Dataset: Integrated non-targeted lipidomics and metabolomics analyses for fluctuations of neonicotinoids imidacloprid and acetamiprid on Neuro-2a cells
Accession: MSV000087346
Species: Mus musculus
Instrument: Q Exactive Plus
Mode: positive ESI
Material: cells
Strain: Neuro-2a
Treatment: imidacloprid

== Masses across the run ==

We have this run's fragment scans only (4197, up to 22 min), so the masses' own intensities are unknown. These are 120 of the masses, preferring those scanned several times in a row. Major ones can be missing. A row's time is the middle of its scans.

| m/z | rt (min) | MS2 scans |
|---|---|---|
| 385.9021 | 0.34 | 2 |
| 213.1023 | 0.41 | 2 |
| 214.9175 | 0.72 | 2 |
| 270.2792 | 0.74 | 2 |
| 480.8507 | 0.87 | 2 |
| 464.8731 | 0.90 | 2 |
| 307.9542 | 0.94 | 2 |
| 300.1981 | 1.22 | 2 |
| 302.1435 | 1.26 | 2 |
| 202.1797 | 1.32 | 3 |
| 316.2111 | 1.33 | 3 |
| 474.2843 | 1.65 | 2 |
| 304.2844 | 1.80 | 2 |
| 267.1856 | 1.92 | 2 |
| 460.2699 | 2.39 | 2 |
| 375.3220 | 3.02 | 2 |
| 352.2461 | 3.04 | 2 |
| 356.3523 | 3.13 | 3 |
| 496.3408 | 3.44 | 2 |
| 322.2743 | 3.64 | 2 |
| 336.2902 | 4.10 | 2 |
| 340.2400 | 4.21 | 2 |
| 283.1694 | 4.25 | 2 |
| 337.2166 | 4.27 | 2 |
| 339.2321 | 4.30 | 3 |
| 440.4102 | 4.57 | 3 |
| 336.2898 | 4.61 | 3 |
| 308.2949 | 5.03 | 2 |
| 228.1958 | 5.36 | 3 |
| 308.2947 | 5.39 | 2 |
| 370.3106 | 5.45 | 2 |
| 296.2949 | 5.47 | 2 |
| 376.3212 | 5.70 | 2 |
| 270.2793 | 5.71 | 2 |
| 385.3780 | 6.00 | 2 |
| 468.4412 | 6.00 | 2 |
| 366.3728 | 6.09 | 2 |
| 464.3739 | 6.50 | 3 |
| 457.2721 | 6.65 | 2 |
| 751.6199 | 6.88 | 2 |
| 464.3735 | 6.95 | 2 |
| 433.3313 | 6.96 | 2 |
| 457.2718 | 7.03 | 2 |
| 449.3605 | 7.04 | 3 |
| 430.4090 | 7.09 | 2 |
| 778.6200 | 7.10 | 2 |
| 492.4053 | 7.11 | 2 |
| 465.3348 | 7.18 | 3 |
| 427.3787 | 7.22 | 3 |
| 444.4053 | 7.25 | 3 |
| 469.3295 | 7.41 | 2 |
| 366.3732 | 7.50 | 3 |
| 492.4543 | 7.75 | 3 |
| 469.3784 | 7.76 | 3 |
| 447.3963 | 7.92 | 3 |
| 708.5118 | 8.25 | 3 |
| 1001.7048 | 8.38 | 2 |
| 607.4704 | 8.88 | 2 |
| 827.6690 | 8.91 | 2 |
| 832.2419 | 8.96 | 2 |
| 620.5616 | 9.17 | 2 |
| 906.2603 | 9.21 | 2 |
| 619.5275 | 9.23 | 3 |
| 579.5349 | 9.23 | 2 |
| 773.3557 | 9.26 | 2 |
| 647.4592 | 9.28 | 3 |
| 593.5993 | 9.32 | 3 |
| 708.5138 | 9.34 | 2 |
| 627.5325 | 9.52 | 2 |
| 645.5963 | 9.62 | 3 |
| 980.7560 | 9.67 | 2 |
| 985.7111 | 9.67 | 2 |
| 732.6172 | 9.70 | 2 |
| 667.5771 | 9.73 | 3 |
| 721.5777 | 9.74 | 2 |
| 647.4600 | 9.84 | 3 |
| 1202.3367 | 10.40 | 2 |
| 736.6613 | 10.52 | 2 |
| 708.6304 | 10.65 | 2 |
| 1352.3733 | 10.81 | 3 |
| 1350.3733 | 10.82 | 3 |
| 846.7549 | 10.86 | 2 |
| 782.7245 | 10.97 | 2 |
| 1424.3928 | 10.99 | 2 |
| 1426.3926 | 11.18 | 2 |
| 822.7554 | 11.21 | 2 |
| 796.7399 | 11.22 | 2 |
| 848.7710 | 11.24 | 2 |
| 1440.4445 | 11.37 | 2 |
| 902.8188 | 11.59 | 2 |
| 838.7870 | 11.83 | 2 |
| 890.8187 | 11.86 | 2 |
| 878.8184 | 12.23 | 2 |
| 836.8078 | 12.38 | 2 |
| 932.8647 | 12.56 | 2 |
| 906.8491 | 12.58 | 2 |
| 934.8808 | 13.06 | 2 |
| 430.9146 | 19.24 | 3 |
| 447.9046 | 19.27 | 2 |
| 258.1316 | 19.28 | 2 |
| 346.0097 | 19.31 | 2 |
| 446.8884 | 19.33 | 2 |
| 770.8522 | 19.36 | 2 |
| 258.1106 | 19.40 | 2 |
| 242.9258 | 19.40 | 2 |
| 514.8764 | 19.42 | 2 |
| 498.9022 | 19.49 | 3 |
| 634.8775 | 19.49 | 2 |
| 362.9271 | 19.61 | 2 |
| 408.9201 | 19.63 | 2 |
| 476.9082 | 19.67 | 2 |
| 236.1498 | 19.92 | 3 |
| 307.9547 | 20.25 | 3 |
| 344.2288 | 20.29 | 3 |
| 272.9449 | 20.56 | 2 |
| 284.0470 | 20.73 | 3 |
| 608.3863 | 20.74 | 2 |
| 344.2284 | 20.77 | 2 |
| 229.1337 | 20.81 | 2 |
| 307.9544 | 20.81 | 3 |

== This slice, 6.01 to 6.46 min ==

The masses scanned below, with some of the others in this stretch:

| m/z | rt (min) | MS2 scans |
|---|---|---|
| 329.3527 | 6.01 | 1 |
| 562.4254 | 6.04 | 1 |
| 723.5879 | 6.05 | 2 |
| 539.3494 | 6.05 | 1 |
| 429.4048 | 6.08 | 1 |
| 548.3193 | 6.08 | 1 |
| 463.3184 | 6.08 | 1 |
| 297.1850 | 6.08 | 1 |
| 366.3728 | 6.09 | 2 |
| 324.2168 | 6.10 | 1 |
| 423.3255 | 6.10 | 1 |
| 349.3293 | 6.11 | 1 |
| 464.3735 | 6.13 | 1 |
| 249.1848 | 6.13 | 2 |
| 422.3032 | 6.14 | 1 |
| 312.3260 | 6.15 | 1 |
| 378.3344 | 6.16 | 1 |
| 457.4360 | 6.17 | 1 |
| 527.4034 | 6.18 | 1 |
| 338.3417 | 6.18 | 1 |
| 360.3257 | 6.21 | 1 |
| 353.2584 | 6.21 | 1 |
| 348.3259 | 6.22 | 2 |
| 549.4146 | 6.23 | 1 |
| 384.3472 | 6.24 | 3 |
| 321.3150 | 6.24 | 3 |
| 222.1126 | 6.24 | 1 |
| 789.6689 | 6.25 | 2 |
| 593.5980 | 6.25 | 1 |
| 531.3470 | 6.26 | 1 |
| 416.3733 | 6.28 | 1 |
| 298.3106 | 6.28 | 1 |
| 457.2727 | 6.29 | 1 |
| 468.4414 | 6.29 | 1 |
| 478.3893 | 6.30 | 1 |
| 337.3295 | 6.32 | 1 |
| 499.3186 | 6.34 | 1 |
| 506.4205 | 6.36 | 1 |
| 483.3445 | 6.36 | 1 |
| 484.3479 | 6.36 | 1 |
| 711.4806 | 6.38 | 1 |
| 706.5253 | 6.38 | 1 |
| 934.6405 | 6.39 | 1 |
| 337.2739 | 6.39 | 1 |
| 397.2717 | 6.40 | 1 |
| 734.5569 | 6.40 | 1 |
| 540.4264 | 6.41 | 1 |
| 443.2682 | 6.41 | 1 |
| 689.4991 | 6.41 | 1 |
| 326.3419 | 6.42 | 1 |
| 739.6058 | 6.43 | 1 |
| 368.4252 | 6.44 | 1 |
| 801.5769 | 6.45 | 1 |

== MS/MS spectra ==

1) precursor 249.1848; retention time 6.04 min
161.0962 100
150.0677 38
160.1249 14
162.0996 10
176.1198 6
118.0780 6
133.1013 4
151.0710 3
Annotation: Composition C16H25O2+; not identified further. Estimated probability 0.96.
Peaks: 161.0962 C11H13O+ (C5H12O lost); 160.1249 C12H16+•; 150.0677 C9H10O2+•; 133.1013 C10H13+

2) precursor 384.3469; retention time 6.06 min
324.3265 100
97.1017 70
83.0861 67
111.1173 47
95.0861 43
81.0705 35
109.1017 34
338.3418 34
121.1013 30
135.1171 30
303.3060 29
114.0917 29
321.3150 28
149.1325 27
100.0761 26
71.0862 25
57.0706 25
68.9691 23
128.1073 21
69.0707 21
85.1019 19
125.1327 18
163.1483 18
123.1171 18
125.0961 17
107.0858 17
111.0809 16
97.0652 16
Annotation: Composition C23H46NO3+; not identified further. Estimated probability 0.99.
Peaks: 338.3418 C22H44NO+ (CH2O2 lost); 324.3265 C21H42NO+ (C2H4O2 lost); 303.3060 C22H39+; 163.1483 C12H19+; 149.1325 C11H17+; 135.1171 C10H15+; 128.1073 C7H14NO+; 125.1327 C9H17+; 125.0961 C8H13O+; 121.1013 C9H13+; 114.0917 C6H12NO+; 111.1173 C8H15+; 111.0809 C7H11O+; 109.1017 C8H13+; 107.0858 C8H11+; 100.0761 C5H10NO+; 97.1017 C7H13+; 97.0652 C6H9O+; 95.0861 C7H11+; 85.1019 C6H13+; 83.0861 C6H11+; 81.0705 C6H9+; 71.0862 C5H11+; 69.0707 C5H9+; 57.0706 C4H9+

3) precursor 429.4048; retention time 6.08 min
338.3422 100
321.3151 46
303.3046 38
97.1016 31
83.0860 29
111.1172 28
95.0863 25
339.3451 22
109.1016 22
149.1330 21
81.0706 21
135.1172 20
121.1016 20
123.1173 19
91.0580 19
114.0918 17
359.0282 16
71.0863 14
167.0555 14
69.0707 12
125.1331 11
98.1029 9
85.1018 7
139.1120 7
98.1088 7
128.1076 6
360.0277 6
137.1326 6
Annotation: Best ion formula, uncertain: C25H53N2O3+. A better scan would help confirm this. Estimated probability 0.76.
Peaks: 338.3422 C22H44NO+ (C3H9NO2 lost); 321.3151 C22H41O+; 303.3046 C22H39+; 149.1330 C11H17+; 139.1120 C9H15O+; 137.1326 C10H17+; 135.1172 C10H15+; 128.1076 C7H14NO+; 125.1331 C9H17+; 121.1016 C9H13+; 114.0918 C6H12NO+; 111.1172 C8H15+; 109.1016 C8H13+; 97.1016 C7H13+; 95.0863 C7H11+; 85.1018 C6H13+; 83.0860 C6H11+; 81.0706 C6H9+; 71.0863 C5H11+; 69.0707 C5H9+

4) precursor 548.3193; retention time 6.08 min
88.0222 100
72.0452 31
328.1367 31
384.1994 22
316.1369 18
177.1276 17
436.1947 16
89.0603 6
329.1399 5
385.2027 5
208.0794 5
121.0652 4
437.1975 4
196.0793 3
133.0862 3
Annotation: Best ion formula, uncertain: C34H46NO3S+. Estimated probability 0.57.
Peaks: 436.1947 C26H30NO3S+; 384.1994 C23H30NO2S+; 328.1367 C19H22NO2S+; 316.1369 C18H22NO2S+; 208.0794 C11H14NOS+; 177.1276 C12H17O+; 88.0222 C3H6NS+; 72.0452 C3H6NO+

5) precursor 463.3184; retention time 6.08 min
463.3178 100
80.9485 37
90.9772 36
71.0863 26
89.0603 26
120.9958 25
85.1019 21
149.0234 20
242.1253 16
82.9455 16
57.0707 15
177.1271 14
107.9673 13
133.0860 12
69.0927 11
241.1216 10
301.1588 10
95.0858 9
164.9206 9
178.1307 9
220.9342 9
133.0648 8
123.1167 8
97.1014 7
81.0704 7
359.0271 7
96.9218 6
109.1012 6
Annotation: Small ions: 109.1012 C8H13+, 97.1014 C7H13+, 95.0858 C7H11+, 89.0603 C4H9O2+, 85.1019 C6H13+, 81.0704 C6H9+, 71.0863 C5H11+, 57.0707 C4H9+. No confident formula. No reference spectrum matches.

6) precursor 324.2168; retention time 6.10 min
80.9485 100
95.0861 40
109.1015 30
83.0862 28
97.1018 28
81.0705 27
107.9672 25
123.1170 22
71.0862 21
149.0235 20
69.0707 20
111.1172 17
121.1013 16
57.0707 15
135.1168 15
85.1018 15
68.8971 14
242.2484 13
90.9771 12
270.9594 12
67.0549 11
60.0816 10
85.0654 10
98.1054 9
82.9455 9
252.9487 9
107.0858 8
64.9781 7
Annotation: Best ion formula, uncertain: C18H30NO4+. Estimated probability 0.60.
Peaks: 149.0235 C8H5O3+; 135.1168 C10H15+; 121.1013 C9H13+; 111.1172 C8H15+; 109.1015 C8H13+; 107.0858 C8H11+; 97.1018 C7H13+; 95.0861 C7H11+; 85.1018 C6H13+; 85.0654 C5H9O+; 83.0862 C6H11+; 81.0705 C6H9+; 71.0862 C5H11+; 69.0707 C5H9+; 67.0549 C5H7+; 57.0707 C4H9+

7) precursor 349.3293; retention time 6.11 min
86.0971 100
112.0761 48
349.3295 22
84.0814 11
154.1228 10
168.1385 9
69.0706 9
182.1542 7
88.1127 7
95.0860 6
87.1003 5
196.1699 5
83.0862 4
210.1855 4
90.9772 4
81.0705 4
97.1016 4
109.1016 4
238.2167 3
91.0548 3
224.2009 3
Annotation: Best ion formula, uncertain: C23H42NO+. What was isolated is the M+1 isotope of that ion. Estimated probability 0.52.

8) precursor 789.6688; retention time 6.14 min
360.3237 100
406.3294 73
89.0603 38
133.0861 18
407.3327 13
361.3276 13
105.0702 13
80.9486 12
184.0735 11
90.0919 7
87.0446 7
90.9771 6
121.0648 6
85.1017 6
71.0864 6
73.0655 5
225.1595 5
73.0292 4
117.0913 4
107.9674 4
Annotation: Small ions: 105.0702 C8H9+, 90.0919 C4H12NO+, 89.0603 C4H9O2+, 87.0446 C4H7O2+, 85.1017 C6H13+, 73.0655 C4H9O+, 71.0864 C5H11+. No confident formula. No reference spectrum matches.

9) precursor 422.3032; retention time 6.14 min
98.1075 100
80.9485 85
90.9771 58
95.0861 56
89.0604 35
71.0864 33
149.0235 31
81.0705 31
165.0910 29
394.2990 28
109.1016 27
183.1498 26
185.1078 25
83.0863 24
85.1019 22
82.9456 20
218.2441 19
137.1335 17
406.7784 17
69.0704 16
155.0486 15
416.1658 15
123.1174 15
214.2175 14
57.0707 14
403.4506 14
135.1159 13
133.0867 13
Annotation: Best ion formula, uncertain: C23H45KNO3+. This ion alone may not settle the call.

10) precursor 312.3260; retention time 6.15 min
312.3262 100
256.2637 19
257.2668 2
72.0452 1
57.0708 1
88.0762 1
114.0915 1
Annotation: [M+H]+ of C20H41NO; a weak lead is N-ethyloctadecanamide, CCCCCCCCCCCCCCCCCC(=O)NCC or something close to it. Estimated probability 0.52. Likely class: Fatty Acyls.
Peaks: 312.3262 precursor; 256.2637 C16H34NO+ (C4H8 lost); 88.0762 C4H10NO+; 72.0452 C3H6NO+; 57.0708 C4H9+

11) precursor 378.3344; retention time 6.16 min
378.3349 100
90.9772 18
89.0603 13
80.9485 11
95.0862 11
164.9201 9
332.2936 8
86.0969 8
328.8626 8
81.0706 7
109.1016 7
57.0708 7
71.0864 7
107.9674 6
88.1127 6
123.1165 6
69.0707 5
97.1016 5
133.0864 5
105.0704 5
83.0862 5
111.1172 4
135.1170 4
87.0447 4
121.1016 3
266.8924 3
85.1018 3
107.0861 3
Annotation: Neutral losses: C2H6O to 332.2936. Small ions: 135.1170 C10H15+, 133.0864 C6H13O3+, 121.1016 C9H13+, 111.1172 C8H15+, 109.1016 C8H13+, 107.0861 C8H11+, 105.0704 C8H9+, 97.1016 C7H13+, 95.0862 C7H11+, 89.0603 C4H9O2+, 88.1127 C5H14N+, 87.0447 C4H7O2+, 86.0969 C5H12N+, 85.1018 C6H13+, 83.0862 C6H11+, 81.0706 C6H9+, 71.0864 C5H11+, 69.0707 C5H9+. No confident formula. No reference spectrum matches.

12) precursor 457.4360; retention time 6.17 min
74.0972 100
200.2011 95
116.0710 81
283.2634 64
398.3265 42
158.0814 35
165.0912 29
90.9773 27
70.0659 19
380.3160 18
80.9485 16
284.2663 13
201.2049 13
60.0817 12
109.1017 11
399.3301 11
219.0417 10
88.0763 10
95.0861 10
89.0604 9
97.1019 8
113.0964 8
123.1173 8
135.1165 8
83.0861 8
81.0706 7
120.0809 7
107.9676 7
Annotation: Formula candidates: C27H57N2O3+ 0.52. Top candidate: [M+H]+ of C27H56N2O3. If C27H57N2O3+: fragment formulas: 283.2634 C18H35O2+, 200.2011 C12H26NO+, 165.0912 C10H13O2+, 158.0814 C7H12NO3+, 135.1165 C10H15+, 120.0809 C8H10N+, 116.0710 C5H10NO2+, 113.0964 C7H13O+, 109.1017 C8H13+, 97.1019 C7H13+, 95.0861 C7H11+, 88.0763 C4H10NO+, 83.0861 C6H11+, 81.0706 C6H9+, 74.0972 C4H12N+, 70.0659 C4H8N+, 60.0817 C3H10N+. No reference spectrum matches.

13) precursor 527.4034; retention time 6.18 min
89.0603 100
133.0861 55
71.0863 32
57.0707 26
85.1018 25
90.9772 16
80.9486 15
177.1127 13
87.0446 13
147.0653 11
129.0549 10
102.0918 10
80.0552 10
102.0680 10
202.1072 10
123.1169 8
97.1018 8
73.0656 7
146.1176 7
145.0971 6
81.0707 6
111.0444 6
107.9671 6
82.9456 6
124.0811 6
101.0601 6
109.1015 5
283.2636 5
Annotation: Small ions: 145.0971 C6H13N2O2+, 129.0549 C6H9O3+, 111.0444 C6H7O2+, 109.1015 C8H13+, 102.0918 C5H12NO+, 101.0601 C5H9O2+, 97.1018 C7H13+, 89.0603 C4H9O2+, 87.0446 C4H7O2+, 85.1018 C6H13+, 81.0707 C6H9+, 73.0656 C4H9O+, 71.0863 C5H11+, 57.0707 C4H9+. No confident formula. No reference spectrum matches.

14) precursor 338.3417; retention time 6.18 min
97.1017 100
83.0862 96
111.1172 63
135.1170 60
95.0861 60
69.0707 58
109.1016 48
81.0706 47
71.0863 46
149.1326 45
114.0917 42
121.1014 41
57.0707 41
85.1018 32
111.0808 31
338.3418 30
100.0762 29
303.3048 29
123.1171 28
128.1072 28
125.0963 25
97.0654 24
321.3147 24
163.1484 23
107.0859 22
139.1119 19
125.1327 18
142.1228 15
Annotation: FA 22:1 amide, C22H43NO, [M+H]+ (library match). (fatty acid amide).
Peaks: 338.3418 precursor; 303.3048 C22H39+ (H2O + NH3 lost); 163.1484 C12H19+; 149.1326 C11H17+; 142.1228 C8H16NO+; 139.1119 C9H15O+; 135.1170 C10H15+; 128.1072 C7H14NO+; 125.1327 C9H17+; 125.0963 C8H13O+; 121.1014 C9H13+; 114.0917 C6H12NO+; 111.1172 C8H15+; 111.0808 C7H11O+; 109.1016 C8H13+; 107.0859 C8H11+; 100.0762 C5H10NO+; 97.1017 C7H13+; 97.0654 C6H9O+; 95.0861 C7H11+; 85.1018 C6H13+; 83.0862 C6H11+; 81.0706 C6H9+; 71.0863 C5H11+; 69.0707 C5H9+; 57.0707 C4H9+

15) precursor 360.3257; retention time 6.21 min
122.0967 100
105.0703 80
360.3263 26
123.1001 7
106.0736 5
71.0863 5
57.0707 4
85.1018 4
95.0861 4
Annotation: Composition C24H42NO+; not identified further. Estimated probability 1.00. Likely class: Fatty Acyls.
Peaks: 360.3263 precursor; 122.0967 C8H12N+; 105.0703 C8H9+; 71.0863 C5H11+; 57.0707 C4H9+

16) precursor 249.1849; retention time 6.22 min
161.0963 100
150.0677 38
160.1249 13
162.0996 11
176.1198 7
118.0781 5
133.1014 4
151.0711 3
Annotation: Composition C16H25O2+; not identified further. Estimated probability 0.96.
Peaks: 161.0963 C11H13O+ (C5H12O lost); 160.1249 C12H16+•; 150.0677 C9H10O2+•; 133.1014 C10H13+

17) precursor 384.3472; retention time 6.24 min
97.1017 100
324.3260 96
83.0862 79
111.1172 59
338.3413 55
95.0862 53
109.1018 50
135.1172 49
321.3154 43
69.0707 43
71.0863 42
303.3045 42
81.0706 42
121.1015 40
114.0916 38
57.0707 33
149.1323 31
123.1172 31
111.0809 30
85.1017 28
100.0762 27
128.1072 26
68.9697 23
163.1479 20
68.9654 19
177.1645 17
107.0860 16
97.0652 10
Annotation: Likely formula C23H45NO3 ([M+H]+, ion C23H46NO3+). Estimated probability 0.96.
Peaks: 324.3260 C21H42NO+ (C2H4O2 lost); 321.3154 C22H41O+ (CH5NO2 lost); 303.3045 C22H39+; 177.1645 C13H21+; 163.1479 C12H19+; 149.1323 C11H17+; 135.1172 C10H15+; 128.1072 C7H14NO+; 121.1015 C9H13+; 114.0916 C6H12NO+; 111.1172 C8H15+; 111.0809 C7H11O+; 109.1018 C8H13+; 107.0860 C8H11+; 100.0762 C5H10NO+; 97.1017 C7H13+; 97.0652 C6H9O+; 95.0862 C7H11+; 85.1017 C6H13+; 83.0862 C6H11+; 81.0706 C6H9+; 71.0863 C5H11+; 69.0707 C5H9+; 57.0707 C4H9+

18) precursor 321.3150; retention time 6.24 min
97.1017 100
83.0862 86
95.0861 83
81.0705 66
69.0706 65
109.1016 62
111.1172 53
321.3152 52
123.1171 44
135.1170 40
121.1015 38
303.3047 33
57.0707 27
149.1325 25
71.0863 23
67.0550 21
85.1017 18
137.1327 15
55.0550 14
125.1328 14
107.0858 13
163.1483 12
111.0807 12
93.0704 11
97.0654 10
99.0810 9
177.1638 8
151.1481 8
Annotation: Composition C22H41O+; not identified further. Estimated probability 1.00.
Peaks: 321.3152 precursor; 303.3047 C22H39+ (H2O lost); 177.1638 C13H21+; 163.1483 C12H19+; 151.1481 C11H19+; 149.1325 C11H17+; 137.1327 C10H17+; 135.1170 C10H15+; 125.1328 C9H17+; 121.1015 C9H13+; 111.1172 C8H15+; 111.0807 C7H11O+; 109.1016 C8H13+; 107.0858 C8H11+; 99.0810 C6H11O+; 97.1017 C7H13+; 97.0654 C6H9O+; 95.0861 C7H11+; 93.0704 C7H9+; 85.1017 C6H13+; 83.0862 C6H11+; 81.0705 C6H9+; 71.0863 C5H11+; 69.0706 C5H9+; 67.0550 C5H7+; 57.0707 C4H9+; 55.0550 C4H7+

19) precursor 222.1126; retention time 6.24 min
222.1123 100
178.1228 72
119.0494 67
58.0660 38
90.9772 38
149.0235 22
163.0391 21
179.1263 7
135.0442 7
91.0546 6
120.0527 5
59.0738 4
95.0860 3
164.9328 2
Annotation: Composition C12H16NO3+; not identified further. Estimated probability 1.00.
Possible structures for C12H16NO3 [M]+ (probability): C[N+](C)(C)CC(=O)c1ccc(C(=O)O)cc1 (in silico), p=9%; C[N+](C)(C)C(C(=O)O)C(=O)c1ccccc1 (in silico), p=7%; none of these, p=84%
Peaks: 222.1123 precursor; 178.1228 C11H16NO+ (CO2 lost); 163.0391 C9H7O3+ (C3H9N lost); 149.0235 C8H5O3+ (C4H11N lost); 135.0442 C8H7O2+ (C4H9NO lost); 119.0494 C8H7O+; 91.0546 C7H7+; 58.0660 C3H8N+

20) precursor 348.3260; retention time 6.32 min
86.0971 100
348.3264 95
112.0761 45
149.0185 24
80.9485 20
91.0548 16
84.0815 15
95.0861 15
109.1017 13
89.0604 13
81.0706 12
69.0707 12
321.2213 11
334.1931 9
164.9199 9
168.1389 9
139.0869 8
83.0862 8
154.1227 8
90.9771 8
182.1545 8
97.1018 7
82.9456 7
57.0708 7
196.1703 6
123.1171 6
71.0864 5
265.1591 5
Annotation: Composition C23H42NO+; not identified further. Estimated probability 0.93.
Peaks: 348.3264 precursor; 196.1703 C12H22NO+; 182.1545 C11H20NO+; 168.1389 C10H18NO+; 154.1227 C9H16NO+; 112.0761 C6H10NO+; 109.1017 C8H13+; 97.1018 C7H13+; 95.0861 C7H11+; 91.0548 C7H7+; 86.0971 C5H12N+; 84.0815 C5H10N+; 83.0862 C6H11+; 81.0706 C6H9+; 71.0864 C5H11+; 69.0707 C5H9+; 57.0708 C4H9+

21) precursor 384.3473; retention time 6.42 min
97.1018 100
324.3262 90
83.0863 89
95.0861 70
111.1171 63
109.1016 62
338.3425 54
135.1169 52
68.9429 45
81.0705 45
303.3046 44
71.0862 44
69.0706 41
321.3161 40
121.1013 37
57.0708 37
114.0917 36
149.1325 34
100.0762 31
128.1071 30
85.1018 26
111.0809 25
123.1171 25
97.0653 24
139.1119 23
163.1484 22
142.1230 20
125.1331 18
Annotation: Likely formula C23H45NO3 ([M+H]+, ion C23H46NO3+). Estimated probability 0.96.
Peaks: 338.3425 C22H44NO+ (CH2O2 lost); 324.3262 C21H42NO+ (C2H4O2 lost); 321.3161 C22H41O+ (CH5NO2 lost); 303.3046 C22H39+; 163.1484 C12H19+; 149.1325 C11H17+; 142.1230 C8H16NO+; 139.1119 C9H15O+; 135.1169 C10H15+; 128.1071 C7H14NO+; 125.1331 C9H17+; 121.1013 C9H13+; 114.0917 C6H12NO+; 111.1171 C8H15+; 111.0809 C7H11O+; 109.1016 C8H13+; 100.0762 C5H10NO+; 97.1018 C7H13+; 97.0653 C6H9O+; 95.0861 C7H11+; 85.1018 C6H13+; 83.0863 C6H11+; 81.0705 C6H9+; 71.0862 C5H11+; 69.0706 C5H9+; 57.0708 C4H9+

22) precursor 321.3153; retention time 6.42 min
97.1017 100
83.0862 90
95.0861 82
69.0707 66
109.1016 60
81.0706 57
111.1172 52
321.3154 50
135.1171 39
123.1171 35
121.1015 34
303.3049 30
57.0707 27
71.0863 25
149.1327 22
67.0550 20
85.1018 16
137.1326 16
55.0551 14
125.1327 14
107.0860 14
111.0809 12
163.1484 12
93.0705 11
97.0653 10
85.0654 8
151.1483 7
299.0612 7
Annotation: Composition C22H41O+; not identified further. Estimated probability 1.00. Likely class: Fatty Acyls.
Peaks: 321.3154 precursor; 303.3049 C22H39+ (H2O lost); 163.1484 C12H19+; 151.1483 C11H19+; 149.1327 C11H17+; 137.1326 C10H17+; 135.1171 C10H15+; 125.1327 C9H17+; 121.1015 C9H13+; 111.1172 C8H15+; 111.0809 C7H11O+; 109.1016 C8H13+; 107.0860 C8H11+; 97.1017 C7H13+; 97.0653 C6H9O+; 95.0861 C7H11+; 93.0705 C7H9+; 85.1018 C6H13+; 85.0654 C5H9O+; 83.0862 C6H11+; 81.0706 C6H9+; 71.0863 C5H11+; 69.0707 C5H9+; 67.0550 C5H7+; 57.0707 C4H9+; 55.0551 C4H7+

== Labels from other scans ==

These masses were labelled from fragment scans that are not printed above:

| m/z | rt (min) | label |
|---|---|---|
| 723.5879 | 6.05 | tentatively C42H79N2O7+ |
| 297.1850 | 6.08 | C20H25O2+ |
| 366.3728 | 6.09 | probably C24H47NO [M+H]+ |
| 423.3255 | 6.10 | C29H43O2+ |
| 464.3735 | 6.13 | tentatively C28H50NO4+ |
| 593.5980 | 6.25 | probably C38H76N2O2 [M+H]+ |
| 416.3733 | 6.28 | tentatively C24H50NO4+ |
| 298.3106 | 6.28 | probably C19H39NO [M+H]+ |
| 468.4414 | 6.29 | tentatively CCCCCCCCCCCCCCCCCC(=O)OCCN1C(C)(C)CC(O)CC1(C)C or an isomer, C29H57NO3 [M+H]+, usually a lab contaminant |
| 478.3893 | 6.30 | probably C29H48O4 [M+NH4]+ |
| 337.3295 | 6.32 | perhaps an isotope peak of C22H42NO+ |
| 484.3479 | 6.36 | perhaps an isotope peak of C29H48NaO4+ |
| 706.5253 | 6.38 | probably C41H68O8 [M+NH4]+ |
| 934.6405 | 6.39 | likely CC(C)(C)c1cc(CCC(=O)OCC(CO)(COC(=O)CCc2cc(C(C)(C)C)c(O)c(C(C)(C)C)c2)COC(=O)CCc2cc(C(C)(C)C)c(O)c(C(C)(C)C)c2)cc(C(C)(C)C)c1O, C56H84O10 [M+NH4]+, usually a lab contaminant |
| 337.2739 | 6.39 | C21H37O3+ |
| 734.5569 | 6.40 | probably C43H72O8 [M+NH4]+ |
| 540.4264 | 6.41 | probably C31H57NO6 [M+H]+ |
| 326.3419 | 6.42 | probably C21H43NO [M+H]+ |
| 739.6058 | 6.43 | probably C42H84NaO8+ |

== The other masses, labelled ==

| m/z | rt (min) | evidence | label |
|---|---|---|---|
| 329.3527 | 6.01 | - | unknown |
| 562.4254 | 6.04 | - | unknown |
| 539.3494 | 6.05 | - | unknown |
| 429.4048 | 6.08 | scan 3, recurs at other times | tentatively C25H53N2O3+ (perhaps background, or a peak's tail) |
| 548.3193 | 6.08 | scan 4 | tentatively C34H46NO3S+ |
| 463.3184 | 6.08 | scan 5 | unknown |
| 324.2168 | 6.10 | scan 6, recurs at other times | tentatively C18H30NO4+ (perhaps background, or a peak's tail) |
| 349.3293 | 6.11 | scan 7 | perhaps an isotope peak of C23H42NO+ |
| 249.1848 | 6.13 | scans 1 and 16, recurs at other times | C16H25O2+ (perhaps background, or a peak's tail) |
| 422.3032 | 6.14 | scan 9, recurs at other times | tentatively C23H45KNO3+ (perhaps background, or a peak's tail) |
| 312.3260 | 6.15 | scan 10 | tentatively N-ethyloctadecanamide or an isomer, C20H41NO [M+H]+, usually a lab contaminant |
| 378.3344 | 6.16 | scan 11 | unknown |
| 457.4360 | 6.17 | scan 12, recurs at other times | unknown (perhaps background, or a peak's tail) |
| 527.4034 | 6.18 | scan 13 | unknown |
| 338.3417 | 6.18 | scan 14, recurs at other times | putatively FA 22:1 amide, C22H43NO [M+H]+, usually a lab contaminant (perhaps background, or a peak's tail) |
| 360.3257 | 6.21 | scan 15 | C24H42NO+ |
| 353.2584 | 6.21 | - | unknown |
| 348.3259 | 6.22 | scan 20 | C23H42NO+ |
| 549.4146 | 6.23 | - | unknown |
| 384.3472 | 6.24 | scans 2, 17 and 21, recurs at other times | probably C23H45NO3 [M+H]+ (perhaps background, or a peak's tail) |
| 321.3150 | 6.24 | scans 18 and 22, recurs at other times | C22H41O+ (perhaps background, or a peak's tail) |
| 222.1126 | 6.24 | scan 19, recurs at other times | C12H16NO3+ (perhaps background, or a peak's tail) |
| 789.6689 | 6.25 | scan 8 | unknown |
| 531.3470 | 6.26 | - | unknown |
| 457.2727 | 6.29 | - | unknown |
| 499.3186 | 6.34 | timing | probably [M+K]+ of the molecule that gives 478.3893 (C29H48O4) |
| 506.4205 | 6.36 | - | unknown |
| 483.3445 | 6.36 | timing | probably [M+Na]+ of the molecule that gives 478.3893 (C29H48O4) |
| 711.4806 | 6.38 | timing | probably [M+Na]+ of the molecule that gives 706.5253 (C41H68O8) |
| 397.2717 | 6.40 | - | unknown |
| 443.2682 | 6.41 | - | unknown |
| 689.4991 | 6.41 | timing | probably [M+H]+ of the molecule that gives 706.5253 (C41H68O8) |
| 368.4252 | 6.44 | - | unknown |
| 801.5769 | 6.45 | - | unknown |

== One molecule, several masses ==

- At 6.30 min, 3 masses probably come from one molecule, C29H48O4: 478.3893 [M+NH4]+, 483.3445 [M+Na]+ and 499.3186 [M+K]+.
- At 6.38 min, 3 masses probably come from one molecule, C41H68O8: 706.5253 [M+NH4]+, 689.4991 [M+H]+ and 711.4806 [M+Na]+.